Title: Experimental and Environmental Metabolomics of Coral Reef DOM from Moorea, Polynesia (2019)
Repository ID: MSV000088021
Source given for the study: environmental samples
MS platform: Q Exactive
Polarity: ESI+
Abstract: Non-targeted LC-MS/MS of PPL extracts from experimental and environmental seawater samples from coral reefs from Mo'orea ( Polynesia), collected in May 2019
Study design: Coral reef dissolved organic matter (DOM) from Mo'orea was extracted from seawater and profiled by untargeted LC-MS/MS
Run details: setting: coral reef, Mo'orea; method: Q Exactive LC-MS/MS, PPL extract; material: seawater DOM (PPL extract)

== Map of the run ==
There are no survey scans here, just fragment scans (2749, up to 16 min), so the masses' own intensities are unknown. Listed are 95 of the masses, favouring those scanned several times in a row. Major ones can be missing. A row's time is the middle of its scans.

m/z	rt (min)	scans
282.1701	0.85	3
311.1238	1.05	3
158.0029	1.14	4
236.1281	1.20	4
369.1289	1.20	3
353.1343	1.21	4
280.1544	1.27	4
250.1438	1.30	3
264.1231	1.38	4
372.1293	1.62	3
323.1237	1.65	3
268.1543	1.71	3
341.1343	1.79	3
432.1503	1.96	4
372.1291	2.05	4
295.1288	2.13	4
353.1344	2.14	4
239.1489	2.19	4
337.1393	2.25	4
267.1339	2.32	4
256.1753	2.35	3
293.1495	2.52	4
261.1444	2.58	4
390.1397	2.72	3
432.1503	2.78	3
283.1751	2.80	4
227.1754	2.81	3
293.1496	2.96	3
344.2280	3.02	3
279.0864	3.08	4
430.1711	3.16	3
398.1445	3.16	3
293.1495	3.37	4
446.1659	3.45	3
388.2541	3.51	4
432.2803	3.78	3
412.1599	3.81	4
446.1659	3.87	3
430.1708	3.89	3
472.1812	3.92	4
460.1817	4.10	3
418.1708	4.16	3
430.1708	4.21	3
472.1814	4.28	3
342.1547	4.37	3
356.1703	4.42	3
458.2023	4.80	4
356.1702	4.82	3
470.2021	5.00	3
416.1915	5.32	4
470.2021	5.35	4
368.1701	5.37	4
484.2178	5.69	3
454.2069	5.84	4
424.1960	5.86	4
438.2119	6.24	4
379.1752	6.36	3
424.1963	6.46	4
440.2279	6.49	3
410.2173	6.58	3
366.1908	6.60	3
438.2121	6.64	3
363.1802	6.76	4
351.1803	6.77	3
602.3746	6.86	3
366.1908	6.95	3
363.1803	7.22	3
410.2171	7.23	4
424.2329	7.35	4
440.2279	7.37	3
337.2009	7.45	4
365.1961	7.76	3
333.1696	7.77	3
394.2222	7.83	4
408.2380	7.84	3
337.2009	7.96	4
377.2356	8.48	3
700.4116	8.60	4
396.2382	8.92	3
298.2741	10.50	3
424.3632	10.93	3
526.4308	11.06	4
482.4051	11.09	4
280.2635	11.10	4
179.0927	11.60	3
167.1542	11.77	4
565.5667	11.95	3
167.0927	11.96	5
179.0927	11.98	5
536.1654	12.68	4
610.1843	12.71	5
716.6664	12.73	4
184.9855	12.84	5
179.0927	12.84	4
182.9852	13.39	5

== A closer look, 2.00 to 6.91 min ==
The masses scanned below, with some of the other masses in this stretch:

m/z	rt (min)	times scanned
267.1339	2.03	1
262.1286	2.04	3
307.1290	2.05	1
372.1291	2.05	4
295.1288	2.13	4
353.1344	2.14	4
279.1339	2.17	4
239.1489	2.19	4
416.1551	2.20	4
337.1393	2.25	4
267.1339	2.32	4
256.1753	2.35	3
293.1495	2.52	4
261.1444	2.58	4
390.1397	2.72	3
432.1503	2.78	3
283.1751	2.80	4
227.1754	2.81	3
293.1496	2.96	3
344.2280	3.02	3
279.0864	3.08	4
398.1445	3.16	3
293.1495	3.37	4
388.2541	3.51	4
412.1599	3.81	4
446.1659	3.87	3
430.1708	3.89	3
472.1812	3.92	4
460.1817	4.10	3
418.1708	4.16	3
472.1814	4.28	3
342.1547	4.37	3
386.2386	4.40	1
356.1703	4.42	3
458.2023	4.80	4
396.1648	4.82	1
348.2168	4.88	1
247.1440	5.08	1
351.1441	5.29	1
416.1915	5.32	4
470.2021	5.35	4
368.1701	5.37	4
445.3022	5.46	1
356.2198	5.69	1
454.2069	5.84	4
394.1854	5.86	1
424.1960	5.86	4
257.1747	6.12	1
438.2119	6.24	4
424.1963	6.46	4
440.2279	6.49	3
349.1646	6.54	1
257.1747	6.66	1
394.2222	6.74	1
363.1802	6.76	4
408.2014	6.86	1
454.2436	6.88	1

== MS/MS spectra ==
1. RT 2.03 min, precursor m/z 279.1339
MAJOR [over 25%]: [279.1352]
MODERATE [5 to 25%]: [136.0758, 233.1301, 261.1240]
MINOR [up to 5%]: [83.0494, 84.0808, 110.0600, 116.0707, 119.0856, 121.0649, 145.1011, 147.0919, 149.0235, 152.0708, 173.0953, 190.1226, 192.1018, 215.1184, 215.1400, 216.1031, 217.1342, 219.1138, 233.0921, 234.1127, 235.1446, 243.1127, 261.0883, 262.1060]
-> The ion is C14H19N2O4+. (p = 0.95).
Annotated peaks:
- m/z 83.0494 C5H7O+
- m/z 84.0808 C5H10N+
- m/z 110.0600 C6H8NO+
- m/z 116.0707 C5H10NO2+
- m/z 119.0856 C9H11+
- m/z 121.0649 C8H9O+
- m/z 136.0758 C8H10NO+
- m/z 145.1011 C11H13+
- m/z 147.0919 C9H11N2+
- m/z 149.0235 C8H5O3+
- m/z 152.0708 C8H10NO2+
- m/z 173.0953 C12H13O+
- m/z 190.1226 C12H16NO+ (C2H3NO3 lost)
- m/z 192.1018 C11H14NO2+ (C3H5NO2 lost)
- m/z 215.1184 C13H15N2O+ (CH2O2 + H2O lost)
- m/z 217.1342 C13H17N2O+ (CH2O3 lost)
- m/z 219.1138 C12H15N2O2+ (C2H4O2 lost)
- m/z 233.0921 C12H13N2O3+ (C2H6O lost)
- m/z 234.1127 C13H16NO3+ (CH3NO lost)
- m/z 235.1446 C13H19N2O2+ (CO2 lost)
- m/z 243.1127 C14H15N2O2+ (2 H2O lost)
- m/z 261.1240 C14H17N2O3+ (H2O lost)
- m/z 279.1352 precursor

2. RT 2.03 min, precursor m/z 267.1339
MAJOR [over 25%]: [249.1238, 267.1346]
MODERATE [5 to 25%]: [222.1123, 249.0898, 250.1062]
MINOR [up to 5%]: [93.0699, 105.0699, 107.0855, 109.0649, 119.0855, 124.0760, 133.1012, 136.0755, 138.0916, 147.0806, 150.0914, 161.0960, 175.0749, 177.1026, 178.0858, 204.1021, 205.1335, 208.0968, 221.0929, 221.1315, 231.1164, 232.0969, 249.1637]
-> Ion C13H19N2O4+, likely [M+H]+ of C13H18N2O4; structure open. (p = 0.79).
Annotated peaks:
- m/z 93.0699 C7H9+
- m/z 105.0699 C8H9+
- m/z 107.0855 C8H11+
- m/z 109.0649 C7H9O+
- m/z 119.0855 C9H11+
- m/z 124.0760 C7H10NO+
- m/z 133.1012 C10H13+
- m/z 136.0755 C8H10NO+
- m/z 138.0916 C8H12NO+
- m/z 147.0806 C10H11O+
- m/z 150.0914 C9H12NO+
- m/z 161.0960 C11H13O+
- m/z 175.0749 C11H11O2+ (C2H8N2O2 lost)
- m/z 177.1026 C10H13N2O+ (C3H6O3 lost)
- m/z 178.0858 C10H12NO2+ (C3H7NO2 lost)
- m/z 204.1021 C12H14NO2+ (CH5NO2 lost)
- m/z 205.1335 C12H17N2O+ (CH2O3 lost)
- m/z 208.0968 C11H14NO3+ (C2H5NO lost)
- m/z 221.0929 C11H13N2O3+ (C2H6O lost)
- m/z 222.1123 C12H16NO3+ (CH3NO lost)
- m/z 232.0969 C13H14NO3+ (H2O + NH3 lost)
- m/z 249.1238 C13H17N2O3+ (H2O lost)
- m/z 267.1346 precursor

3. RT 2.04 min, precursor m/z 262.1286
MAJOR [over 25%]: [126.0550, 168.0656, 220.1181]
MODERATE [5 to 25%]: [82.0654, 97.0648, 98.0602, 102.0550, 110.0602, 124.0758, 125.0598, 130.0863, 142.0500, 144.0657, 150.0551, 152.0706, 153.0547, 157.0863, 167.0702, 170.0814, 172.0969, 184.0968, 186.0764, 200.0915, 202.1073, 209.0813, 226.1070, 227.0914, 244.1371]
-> The ion is C11H20NO6+. (p = 1.00).
Annotated peaks:
- m/z 82.0654 C5H8N+
- m/z 97.0648 C6H9O+
- m/z 98.0602 C5H8NO+
- m/z 102.0550 C4H8NO2+
- m/z 110.0602 C6H8NO+
- m/z 124.0758 C7H10NO+
- m/z 125.0598 C7H9O2+
- m/z 126.0550 C6H8NO2+
- m/z 130.0863 C6H12NO2+
- m/z 142.0500 C6H8NO3+
- m/z 144.0657 C6H10NO3+
- m/z 150.0551 C8H8NO2+
- m/z 152.0706 C8H10NO2+
- m/z 153.0547 C8H9O3+
- m/z 157.0863 C8H13O3+
- m/z 167.0702 C9H11O3+
- m/z 168.0656 C8H10NO3+
- m/z 170.0814 C8H12NO3+ (C3H8O3 lost)
- m/z 172.0969 C8H14NO3+ (C3H6O3 lost)
- m/z 184.0968 C9H14NO3+ (C2H6O3 lost)
- m/z 186.0764 C8H12NO4+ (C3H8O2 lost)
- m/z 200.0915 C9H14NO4+ (C2H6O2 lost)
- m/z 202.1073 C9H16NO4+ (C2H4O2 lost)
- m/z 209.0813 C11H13O4+ (2 H2O + NH3 lost)
- m/z 220.1181 C9H18NO5+ (C2H2O lost)
- m/z 226.1070 C11H16NO4+ (2 H2O lost)
- m/z 227.0914 C11H15O5+ (H2O + NH3 lost)

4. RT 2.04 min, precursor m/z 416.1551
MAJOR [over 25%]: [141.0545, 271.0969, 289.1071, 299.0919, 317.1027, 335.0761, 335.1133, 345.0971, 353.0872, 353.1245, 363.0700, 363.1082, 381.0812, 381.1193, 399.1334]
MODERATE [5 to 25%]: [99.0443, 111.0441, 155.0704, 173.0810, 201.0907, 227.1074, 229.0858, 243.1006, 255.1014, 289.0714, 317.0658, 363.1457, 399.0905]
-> Ion C18H26NO10+, likely [M+NH4]+ of C18H22O10; structure open. (p = 0.98).
Annotated peaks:
- m/z 99.0443 C5H7O2+
- m/z 111.0441 C6H7O2+
- m/z 141.0545 C7H9O3+
- m/z 155.0704 C8H11O3+
- m/z 173.0810 C8H13O4+
- m/z 201.0907 C13H13O2+
- m/z 227.1074 C15H15O2+
- m/z 255.1014 C16H15O3+
- m/z 271.0969 C16H15O4+
- m/z 289.0714 C15H13O6+
- m/z 289.1071 C16H17O5+
- m/z 299.0919 C17H15O5+
- m/z 317.0658 C16H13O7+
- m/z 317.1027 C17H17O6+
- m/z 335.0761 C16H15O8+
- m/z 335.1133 C17H19O7+
- m/z 345.0971 C18H17O7+
- m/z 353.0872 C16H17O9+
- m/z 363.1082 C18H19O8+ (2 H2O + NH3 lost)
- m/z 381.1193 C18H21O9+ (H2O + NH3 lost)

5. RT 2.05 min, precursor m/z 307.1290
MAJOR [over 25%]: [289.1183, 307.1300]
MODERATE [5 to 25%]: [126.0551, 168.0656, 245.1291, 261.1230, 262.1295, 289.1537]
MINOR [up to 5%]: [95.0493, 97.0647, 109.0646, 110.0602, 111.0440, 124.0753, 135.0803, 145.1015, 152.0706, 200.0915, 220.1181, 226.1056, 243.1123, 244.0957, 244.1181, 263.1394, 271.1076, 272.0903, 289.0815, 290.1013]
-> The ion is C15H19N2O5+. (p = 0.99).
Annotated peaks:
- m/z 95.0493 C6H7O+
- m/z 97.0647 C6H9O+
- m/z 109.0646 C7H9O+
- m/z 110.0602 C6H8NO+
- m/z 111.0440 C6H7O2+
- m/z 124.0753 C7H10NO+
- m/z 126.0551 C6H8NO2+
- m/z 135.0803 C9H11O+
- m/z 145.1015 C11H13+
- m/z 152.0706 C8H10NO2+
- m/z 168.0656 C8H10NO3+
- m/z 200.0915 C9H14NO4+
- m/z 243.1123 C14H15N2O2+ (CH2O2 + H2O lost)
- m/z 245.1291 C14H17N2O2+ (CH2O3 lost)
- m/z 261.1230 C14H17N2O3+ (CH2O2 lost)
- m/z 263.1394 C14H19N2O3+ (CO2 lost)
- m/z 271.1076 C15H15N2O3+ (2 H2O lost)
- m/z 289.1183 C15H17N2O4+ (H2O lost)
- m/z 307.1300 precursor

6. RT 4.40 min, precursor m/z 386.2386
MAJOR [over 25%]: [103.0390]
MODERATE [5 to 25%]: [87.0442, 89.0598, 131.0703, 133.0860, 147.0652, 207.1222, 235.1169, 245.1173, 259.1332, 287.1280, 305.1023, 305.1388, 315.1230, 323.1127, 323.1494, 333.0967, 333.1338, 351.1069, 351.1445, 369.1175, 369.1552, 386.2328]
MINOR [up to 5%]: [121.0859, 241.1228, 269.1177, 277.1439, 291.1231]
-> Ion C16H36NO9+, likely [M+NH4]+ of C16H32O9; structure open. (p = 0.98).
Annotated peaks:
- m/z 87.0442 C4H7O2+
- m/z 89.0598 C4H9O2+
- m/z 103.0390 C4H7O3+
- m/z 121.0859 C5H13O3+
- m/z 131.0703 C6H11O3+
- m/z 133.0860 C6H13O3+
- m/z 147.0652 C6H11O4+
- m/z 207.1222 C9H19O5+

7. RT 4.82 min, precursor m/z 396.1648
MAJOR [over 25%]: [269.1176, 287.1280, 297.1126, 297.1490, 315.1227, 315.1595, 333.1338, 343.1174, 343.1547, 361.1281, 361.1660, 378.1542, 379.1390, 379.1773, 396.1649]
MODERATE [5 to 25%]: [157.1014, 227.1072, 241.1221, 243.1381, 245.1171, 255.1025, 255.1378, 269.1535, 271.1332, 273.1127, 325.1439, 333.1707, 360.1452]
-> The ion is C19H26NO8+. (p = 0.99).
Annotated peaks:
- m/z 157.1014 C12H13+
- m/z 227.1072 C15H15O2+
- m/z 241.1221 C16H17O2+
- m/z 243.1381 C16H19O2+
- m/z 245.1171 C15H17O3+
- m/z 255.1025 C16H15O3+
- m/z 255.1378 C17H19O2+
- m/z 269.1176 C17H17O3+
- m/z 269.1535 C18H21O2+
- m/z 271.1332 C17H19O3+
- m/z 273.1127 C16H17O4+
- m/z 287.1280 C17H19O4+
- m/z 297.1126 C18H17O4+
- m/z 315.1227 C18H19O5+
- m/z 333.1338 C18H21O6+ (CH5NO2 lost)
- m/z 343.1174 C19H19O6+ (2 H2O + NH3 lost)
- m/z 360.1452 C19H22NO6+ (2 H2O lost)
- m/z 361.1281 C19H21O7+ (H2O + NH3 lost)
- m/z 378.1542 C19H24NO7+ (H2O lost)
- m/z 379.1390 C19H23O8+ (NH3 lost)
- m/z 396.1649 precursor

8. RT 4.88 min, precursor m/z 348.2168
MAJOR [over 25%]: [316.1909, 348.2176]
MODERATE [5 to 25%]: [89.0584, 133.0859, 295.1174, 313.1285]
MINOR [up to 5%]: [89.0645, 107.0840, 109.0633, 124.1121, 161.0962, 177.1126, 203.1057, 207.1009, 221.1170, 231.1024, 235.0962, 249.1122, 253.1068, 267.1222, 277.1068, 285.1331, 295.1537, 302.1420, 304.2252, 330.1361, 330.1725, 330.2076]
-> The ion is C20H30NO4+. (p = 0.99).
Annotated peaks:
- m/z 124.1121 C8H14N+
- m/z 221.1170 C13H17O3+
- m/z 231.1024 C14H15O3+
- m/z 235.0962 C13H15O4+
- m/z 249.1122 C14H17O4+ (C6H13N lost)
- m/z 316.1909 C19H26NO3+ (CH4O lost)
- m/z 348.2176 precursor

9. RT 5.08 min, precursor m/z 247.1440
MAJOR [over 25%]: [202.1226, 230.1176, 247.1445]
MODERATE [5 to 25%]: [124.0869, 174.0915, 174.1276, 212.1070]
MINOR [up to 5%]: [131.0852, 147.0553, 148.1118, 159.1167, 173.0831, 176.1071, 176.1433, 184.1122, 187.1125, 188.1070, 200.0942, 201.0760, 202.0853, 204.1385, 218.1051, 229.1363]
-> The ion is C14H19N2O2+. (p = 1.00).
Annotated peaks:
- m/z 147.0553 C8H7N2O+
- m/z 174.0915 C11H12NO+ (C3H7NO lost)
- m/z 174.1276 C12H16N+ (C2H3NO2 lost)
- m/z 202.1226 C13H16NO+ (CH3NO lost)
- m/z 212.1070 C14H14NO+ (H2O + NH3 lost)
- m/z 230.1176 C14H16NO2+ (NH3 lost)
- m/z 247.1445 precursor

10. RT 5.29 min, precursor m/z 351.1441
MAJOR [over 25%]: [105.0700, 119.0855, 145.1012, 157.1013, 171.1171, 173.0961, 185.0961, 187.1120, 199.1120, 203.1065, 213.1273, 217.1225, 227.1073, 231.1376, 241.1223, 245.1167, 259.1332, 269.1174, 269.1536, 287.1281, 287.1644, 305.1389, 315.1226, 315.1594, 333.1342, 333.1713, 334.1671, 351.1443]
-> The ion is C18H23O7+. (p = 1.00).
Annotated peaks:
- m/z 105.0700 C8H9+
- m/z 119.0855 C9H11+
- m/z 145.1012 C11H13+
- m/z 157.1013 C12H13+
- m/z 171.1171 C13H15+
- m/z 173.0961 C12H13O+
- m/z 185.0961 C13H13O+
- m/z 187.1120 C13H15O+
- m/z 199.1120 C14H15O+
- m/z 203.1065 C13H15O2+
- m/z 213.1273 C15H17O+
- m/z 217.1225 C14H17O2+
- m/z 227.1073 C15H15O2+
- m/z 231.1376 C15H19O2+
- m/z 241.1223 C16H17O2+
- m/z 245.1167 C15H17O3+
- m/z 259.1332 C16H19O3+ (C2H4O4 lost)
- m/z 269.1174 C17H17O3+
- m/z 287.1281 C17H19O4+ (CH2O2 + H2O lost)
- m/z 305.1389 C17H21O5+ (CH2O2 lost)
- m/z 315.1226 C18H19O5+ (2 H2O lost)
- m/z 333.1342 C18H21O6+ (H2O lost)
- m/z 351.1443 precursor

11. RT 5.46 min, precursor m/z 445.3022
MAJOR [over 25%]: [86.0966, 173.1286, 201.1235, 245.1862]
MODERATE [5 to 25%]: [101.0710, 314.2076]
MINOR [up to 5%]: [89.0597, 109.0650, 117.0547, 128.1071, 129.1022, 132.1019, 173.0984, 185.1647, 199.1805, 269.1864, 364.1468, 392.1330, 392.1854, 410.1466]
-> Ion C21H41N4O6+, likely [M+H]+ of C21H40N4O6; structure open. (p = 0.97).
Annotated peaks:
- m/z 86.0966 C5H12N+
- m/z 101.0710 C4H9N2O+
- m/z 128.1071 C7H14NO+
- m/z 173.1286 C8H17N2O2+
- m/z 199.1805 C11H23N2O+
- m/z 201.1235 C9H17N2O3+
- m/z 245.1862 C12H25N2O3+
- m/z 314.2076 C15H28N3O4+

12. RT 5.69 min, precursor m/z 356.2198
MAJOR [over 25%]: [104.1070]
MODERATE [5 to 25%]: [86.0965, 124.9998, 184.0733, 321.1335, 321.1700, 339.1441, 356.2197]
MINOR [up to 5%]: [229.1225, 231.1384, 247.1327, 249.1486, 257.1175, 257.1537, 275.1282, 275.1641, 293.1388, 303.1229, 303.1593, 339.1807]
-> The ion is C15H35NO6P+. (p = 0.98). Class: Glycerophospholipids.
Candidates for C15H35NO6P [M+H]+, with the chance of each:
- 39% CCCCCCCOCC(O)COP(=O)(O)OCC[N+](C)(C)C
- 61% not listed
Annotated peaks:
- m/z 86.0965 C5H12N+
- m/z 104.1070 C5H14NO+
- m/z 124.9998 C2H6O4P+
- m/z 184.0733 C5H15NO4P+
- m/z 356.2197 precursor

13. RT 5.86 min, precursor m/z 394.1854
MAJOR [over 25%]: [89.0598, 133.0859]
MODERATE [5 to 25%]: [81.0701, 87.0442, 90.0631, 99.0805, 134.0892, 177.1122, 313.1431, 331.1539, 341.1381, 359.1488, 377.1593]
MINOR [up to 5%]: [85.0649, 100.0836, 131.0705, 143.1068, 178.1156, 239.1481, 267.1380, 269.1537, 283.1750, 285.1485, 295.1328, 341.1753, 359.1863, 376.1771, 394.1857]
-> The ion is C20H28NO7+. (p = 1.00).
Annotated peaks:
- m/z 81.0701 C6H9+
- m/z 87.0442 C4H7O2+
- m/z 89.0598 C4H9O2+
- m/z 99.0805 C6H11O+
- m/z 133.0859 C6H13O3+
- m/z 177.1122 C8H17O4+
- m/z 313.1431 C19H21O4+
- m/z 331.1539 C19H23O5+ (CH5NO2 lost)
- m/z 341.1381 C20H21O5+ (2 H2O + NH3 lost)
- m/z 359.1488 C20H23O6+ (H2O + NH3 lost)
- m/z 377.1593 C20H25O7+ (NH3 lost)
- m/z 394.1857 precursor

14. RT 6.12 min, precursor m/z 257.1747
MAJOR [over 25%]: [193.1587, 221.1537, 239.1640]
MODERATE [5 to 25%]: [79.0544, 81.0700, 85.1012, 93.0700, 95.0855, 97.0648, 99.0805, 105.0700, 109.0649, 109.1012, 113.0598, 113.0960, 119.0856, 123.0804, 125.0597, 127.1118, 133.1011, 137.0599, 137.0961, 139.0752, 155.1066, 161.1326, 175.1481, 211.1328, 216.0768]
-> The ion is C14H25O4+. (p = 1.00).
Annotated peaks:
- m/z 79.0544 C6H7+
- m/z 81.0700 C6H9+
- m/z 85.1012 C6H13+
- m/z 93.0700 C7H9+
- m/z 95.0855 C7H11+
- m/z 97.0648 C6H9O+
- m/z 99.0805 C6H11O+
- m/z 105.0700 C8H9+
- m/z 109.0649 C7H9O+
- m/z 109.1012 C8H13+
- m/z 113.0598 C6H9O2+
- m/z 113.0960 C7H13O+
- m/z 119.0856 C9H11+
- m/z 123.0804 C8H11O+
- m/z 125.0597 C7H9O2+
- m/z 127.1118 C8H15O+
- m/z 133.1011 C10H13+
- m/z 137.0599 C8H9O2+
- m/z 137.0961 C9H13O+
- m/z 139.0752 C8H11O2+
- m/z 155.1066 C9H15O2+
- m/z 161.1326 C12H17+
- m/z 175.1481 C13H19+
- m/z 193.1587 C13H21O+ (CH2O2 + H2O lost)
- m/z 211.1328 C12H19O3+ (C2H6O lost)
- m/z 221.1537 C14H21O2+ (2 H2O lost)
- m/z 239.1640 C14H23O3+ (H2O lost)

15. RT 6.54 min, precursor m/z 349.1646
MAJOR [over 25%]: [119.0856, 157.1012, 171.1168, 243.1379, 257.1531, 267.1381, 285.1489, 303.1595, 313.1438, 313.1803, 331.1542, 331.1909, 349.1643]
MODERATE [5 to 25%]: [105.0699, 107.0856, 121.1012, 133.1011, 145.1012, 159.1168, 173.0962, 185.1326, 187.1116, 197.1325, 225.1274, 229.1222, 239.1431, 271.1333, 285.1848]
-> The ion is C19H25O6+. (p = 1.00).
Annotated peaks:
- m/z 105.0699 C8H9+
- m/z 107.0856 C8H11+
- m/z 119.0856 C9H11+
- m/z 121.1012 C9H13+
- m/z 133.1011 C10H13+
- m/z 145.1012 C11H13+
- m/z 157.1012 C12H13+
- m/z 159.1168 C12H15+
- m/z 171.1168 C13H15+
- m/z 173.0962 C12H13O+
- m/z 185.1326 C14H17+
- m/z 187.1116 C13H15O+
- m/z 197.1325 C15H17+
- m/z 225.1274 C16H17O+
- m/z 229.1222 C15H17O2+
- m/z 239.1431 C17H19O+
- m/z 243.1379 C16H19O2+
- m/z 257.1531 C17H21O2+ (C2H4O4 lost)
- m/z 267.1381 C18H19O2+
- m/z 271.1333 C17H19O3+ (C2H6O3 lost)
- m/z 285.1489 C18H21O3+ (CH2O2 + H2O lost)
- m/z 303.1595 C18H23O4+ (CH2O2 lost)
- m/z 313.1438 C19H21O4+ (2 H2O lost)
- m/z 331.1542 C19H23O5+ (H2O lost)
- m/z 349.1643 precursor

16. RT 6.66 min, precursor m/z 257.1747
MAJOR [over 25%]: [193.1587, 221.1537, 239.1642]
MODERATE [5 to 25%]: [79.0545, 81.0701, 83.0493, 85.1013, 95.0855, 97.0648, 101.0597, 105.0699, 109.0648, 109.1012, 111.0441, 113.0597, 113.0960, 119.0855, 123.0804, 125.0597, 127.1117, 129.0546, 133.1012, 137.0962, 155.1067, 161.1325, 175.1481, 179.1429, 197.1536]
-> The ion is C14H25O4+. (p = 1.00).
Annotated peaks:
- m/z 79.0545 C6H7+
- m/z 81.0701 C6H9+
- m/z 83.0493 C5H7O+
- m/z 85.1013 C6H13+
- m/z 95.0855 C7H11+
- m/z 97.0648 C6H9O+
- m/z 101.0597 C5H9O2+
- m/z 105.0699 C8H9+
- m/z 109.0648 C7H9O+
- m/z 109.1012 C8H13+
- m/z 111.0441 C6H7O2+
- m/z 113.0597 C6H9O2+
- m/z 113.0960 C7H13O+
- m/z 119.0855 C9H11+
- m/z 123.0804 C8H11O+
- m/z 125.0597 C7H9O2+
- m/z 127.1117 C8H15O+
- m/z 129.0546 C6H9O3+
- m/z 133.1012 C10H13+
- m/z 137.0962 C9H13O+
- m/z 155.1067 C9H15O2+
- m/z 161.1325 C12H17+
- m/z 175.1481 C13H19+
- m/z 179.1429 C12H19O+ (C2H6O3 lost)
- m/z 193.1587 C13H21O+ (CH2O2 + H2O lost)
- m/z 197.1536 C12H21O2+ (C2H4O2 lost)
- m/z 221.1537 C14H21O2+ (2 H2O lost)
- m/z 239.1642 C14H23O3+ (H2O lost)

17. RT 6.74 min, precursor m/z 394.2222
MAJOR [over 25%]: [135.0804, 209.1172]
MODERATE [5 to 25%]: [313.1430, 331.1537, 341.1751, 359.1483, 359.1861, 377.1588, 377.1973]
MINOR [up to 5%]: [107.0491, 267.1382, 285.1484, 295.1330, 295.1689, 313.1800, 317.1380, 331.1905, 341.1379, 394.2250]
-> [M+NH4]+ of C21H28O6: Bisphenol A bis(2,3-dihydroxypropyl) ether, CC(C)(c1ccc(OCC(O)CO)cc1)c1ccc(OCC(O)CO)cc1, or an isomer much like it. (p = 0.90). Class: Benzene and substituted derivatives.
Candidates for C21H28O6 [M+NH4]+, with the chance of each:
- 45% Bisphenol A bis(2,3-dihydroxypropyl) ether, CC(C)(c1ccc(OCC(O)CO)cc1)c1ccc(OCC(O)CO)cc1
- 55% not listed
Annotated peaks:
- m/z 135.0804 C9H11O+
- m/z 209.1172 C12H17O3+
- m/z 313.1430 C19H21O4+
- m/z 313.1800 C20H25O3+
- m/z 331.1537 C19H23O5+
- m/z 341.1751 C21H25O4+ (2 H2O + NH3 lost)
- m/z 359.1861 C21H27O5+ (H2O + NH3 lost)
- m/z 394.2250 precursor

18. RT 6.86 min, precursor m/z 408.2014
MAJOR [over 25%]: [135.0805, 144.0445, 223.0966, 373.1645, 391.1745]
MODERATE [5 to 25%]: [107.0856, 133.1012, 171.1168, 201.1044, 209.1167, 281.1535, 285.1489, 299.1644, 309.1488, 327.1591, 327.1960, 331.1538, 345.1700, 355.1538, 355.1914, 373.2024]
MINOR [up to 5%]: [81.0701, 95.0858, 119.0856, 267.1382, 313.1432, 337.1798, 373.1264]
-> The ion is C21H30NO7+. (p = 1.00).
Annotated peaks:
- m/z 81.0701 C6H9+
- m/z 95.0858 C7H11+
- m/z 107.0856 C8H11+
- m/z 119.0856 C9H11+
- m/z 133.1012 C10H13+
- m/z 135.0805 C9H11O+
- m/z 171.1168 C13H15+
- m/z 209.1167 C12H17O3+
- m/z 223.0966 C12H15O4+
- m/z 267.1382 C18H19O2+
- m/z 281.1535 C19H21O2+
- m/z 285.1489 C18H21O3+
- m/z 299.1644 C19H23O3+
- m/z 309.1488 C20H21O3+
- m/z 313.1432 C19H21O4+
- m/z 327.1591 C20H23O4+
- m/z 331.1538 C19H23O5+ (C2H7NO2 lost)
- m/z 345.1700 C20H25O5+ (CH5NO2 lost)
- m/z 355.1538 C21H23O5+ (2 H2O + NH3 lost)
- m/z 373.1645 C21H25O6+ (H2O + NH3 lost)
- m/z 391.1745 C21H27O7+ (NH3 lost)

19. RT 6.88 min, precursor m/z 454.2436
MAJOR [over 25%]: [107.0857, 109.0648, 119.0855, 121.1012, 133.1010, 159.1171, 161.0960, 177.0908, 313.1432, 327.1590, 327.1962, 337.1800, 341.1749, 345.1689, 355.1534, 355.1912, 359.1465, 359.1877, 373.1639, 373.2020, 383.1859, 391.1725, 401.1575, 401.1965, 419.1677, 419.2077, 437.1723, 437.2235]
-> Ion C23H36NO8+, likely [M+NH4]+ of C23H32O8; structure open. (p = 0.95).
Annotated peaks:
- m/z 107.0857 C8H11+
- m/z 109.0648 C7H9O+
- m/z 119.0855 C9H11+
- m/z 121.1012 C9H13+
- m/z 133.1010 C10H13+
- m/z 159.1171 C12H15+
- m/z 161.0960 C11H13O+
- m/z 177.0908 C11H13O2+
- m/z 327.1590 C20H23O4+
- m/z 327.1962 C21H27O3+
- m/z 337.1800 C22H25O3+
- m/z 341.1749 C21H25O4+
- m/z 345.1689 C20H25O5+
- m/z 355.1534 C21H23O5+
- m/z 355.1912 C22H27O4+
- m/z 373.1639 C21H25O6+
- m/z 373.2020 C22H29O5+
- m/z 383.1859 C23H27O5+
- m/z 401.1965 C23H29O6+ (2 H2O + NH3 lost)
- m/z 419.2077 C23H31O7+ (H2O + NH3 lost)

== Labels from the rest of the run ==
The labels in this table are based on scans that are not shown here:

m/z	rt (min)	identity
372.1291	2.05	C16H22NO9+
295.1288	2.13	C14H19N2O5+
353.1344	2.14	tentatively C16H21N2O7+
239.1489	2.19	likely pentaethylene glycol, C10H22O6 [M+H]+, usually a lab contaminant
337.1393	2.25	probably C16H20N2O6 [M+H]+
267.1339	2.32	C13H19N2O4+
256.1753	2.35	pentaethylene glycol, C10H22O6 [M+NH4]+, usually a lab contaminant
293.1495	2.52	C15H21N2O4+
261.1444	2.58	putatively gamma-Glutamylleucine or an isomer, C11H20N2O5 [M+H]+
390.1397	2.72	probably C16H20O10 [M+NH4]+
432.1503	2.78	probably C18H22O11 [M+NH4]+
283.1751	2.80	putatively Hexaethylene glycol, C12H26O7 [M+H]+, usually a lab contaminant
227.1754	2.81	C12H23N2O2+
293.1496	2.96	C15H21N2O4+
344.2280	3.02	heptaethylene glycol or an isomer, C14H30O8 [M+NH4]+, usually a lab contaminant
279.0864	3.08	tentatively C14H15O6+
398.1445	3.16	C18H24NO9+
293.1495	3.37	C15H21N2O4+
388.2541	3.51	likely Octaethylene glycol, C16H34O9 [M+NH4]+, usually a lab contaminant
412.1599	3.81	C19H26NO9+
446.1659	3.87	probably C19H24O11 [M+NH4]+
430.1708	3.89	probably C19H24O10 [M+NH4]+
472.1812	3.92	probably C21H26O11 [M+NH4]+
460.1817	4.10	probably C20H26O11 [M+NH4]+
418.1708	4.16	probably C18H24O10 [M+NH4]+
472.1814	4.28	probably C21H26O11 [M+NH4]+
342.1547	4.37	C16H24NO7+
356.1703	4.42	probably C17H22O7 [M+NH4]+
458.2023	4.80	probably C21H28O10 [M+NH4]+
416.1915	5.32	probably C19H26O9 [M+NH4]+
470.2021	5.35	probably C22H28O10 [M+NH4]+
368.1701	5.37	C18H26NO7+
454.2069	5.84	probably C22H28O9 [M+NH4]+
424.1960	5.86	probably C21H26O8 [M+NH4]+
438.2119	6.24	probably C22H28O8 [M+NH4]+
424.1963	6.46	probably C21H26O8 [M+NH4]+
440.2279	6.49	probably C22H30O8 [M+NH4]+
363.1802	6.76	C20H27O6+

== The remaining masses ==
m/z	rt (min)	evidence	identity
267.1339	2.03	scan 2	probably C13H18N2O4 [M+H]+
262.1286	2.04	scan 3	C11H20NO6+
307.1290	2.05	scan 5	C15H19N2O5+
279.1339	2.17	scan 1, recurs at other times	C14H19N2O4+ (perhaps background, or a peak's tail)
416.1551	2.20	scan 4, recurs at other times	probably C18H22O10 [M+NH4]+ (perhaps background, or a peak's tail)
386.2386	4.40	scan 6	probably C16H32O9 [M+NH4]+
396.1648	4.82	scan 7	C19H26NO8+
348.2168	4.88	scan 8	C20H30NO4+
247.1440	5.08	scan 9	C14H19N2O2+
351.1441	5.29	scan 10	C18H23O7+
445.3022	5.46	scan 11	probably C21H40N4O6 [M+H]+
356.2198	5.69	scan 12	C15H35NO6P+
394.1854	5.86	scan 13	C20H28NO7+
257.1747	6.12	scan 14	C14H25O4+
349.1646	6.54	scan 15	C19H25O6+
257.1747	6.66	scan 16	C14H25O4+
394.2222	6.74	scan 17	Bisphenol A bis(2,3-dihydroxypropyl) ether or an isomer, C21H28O6 [M+NH4]+, usually a lab contaminant
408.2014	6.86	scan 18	C21H30NO7+
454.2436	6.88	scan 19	probably C23H32O8 [M+NH4]+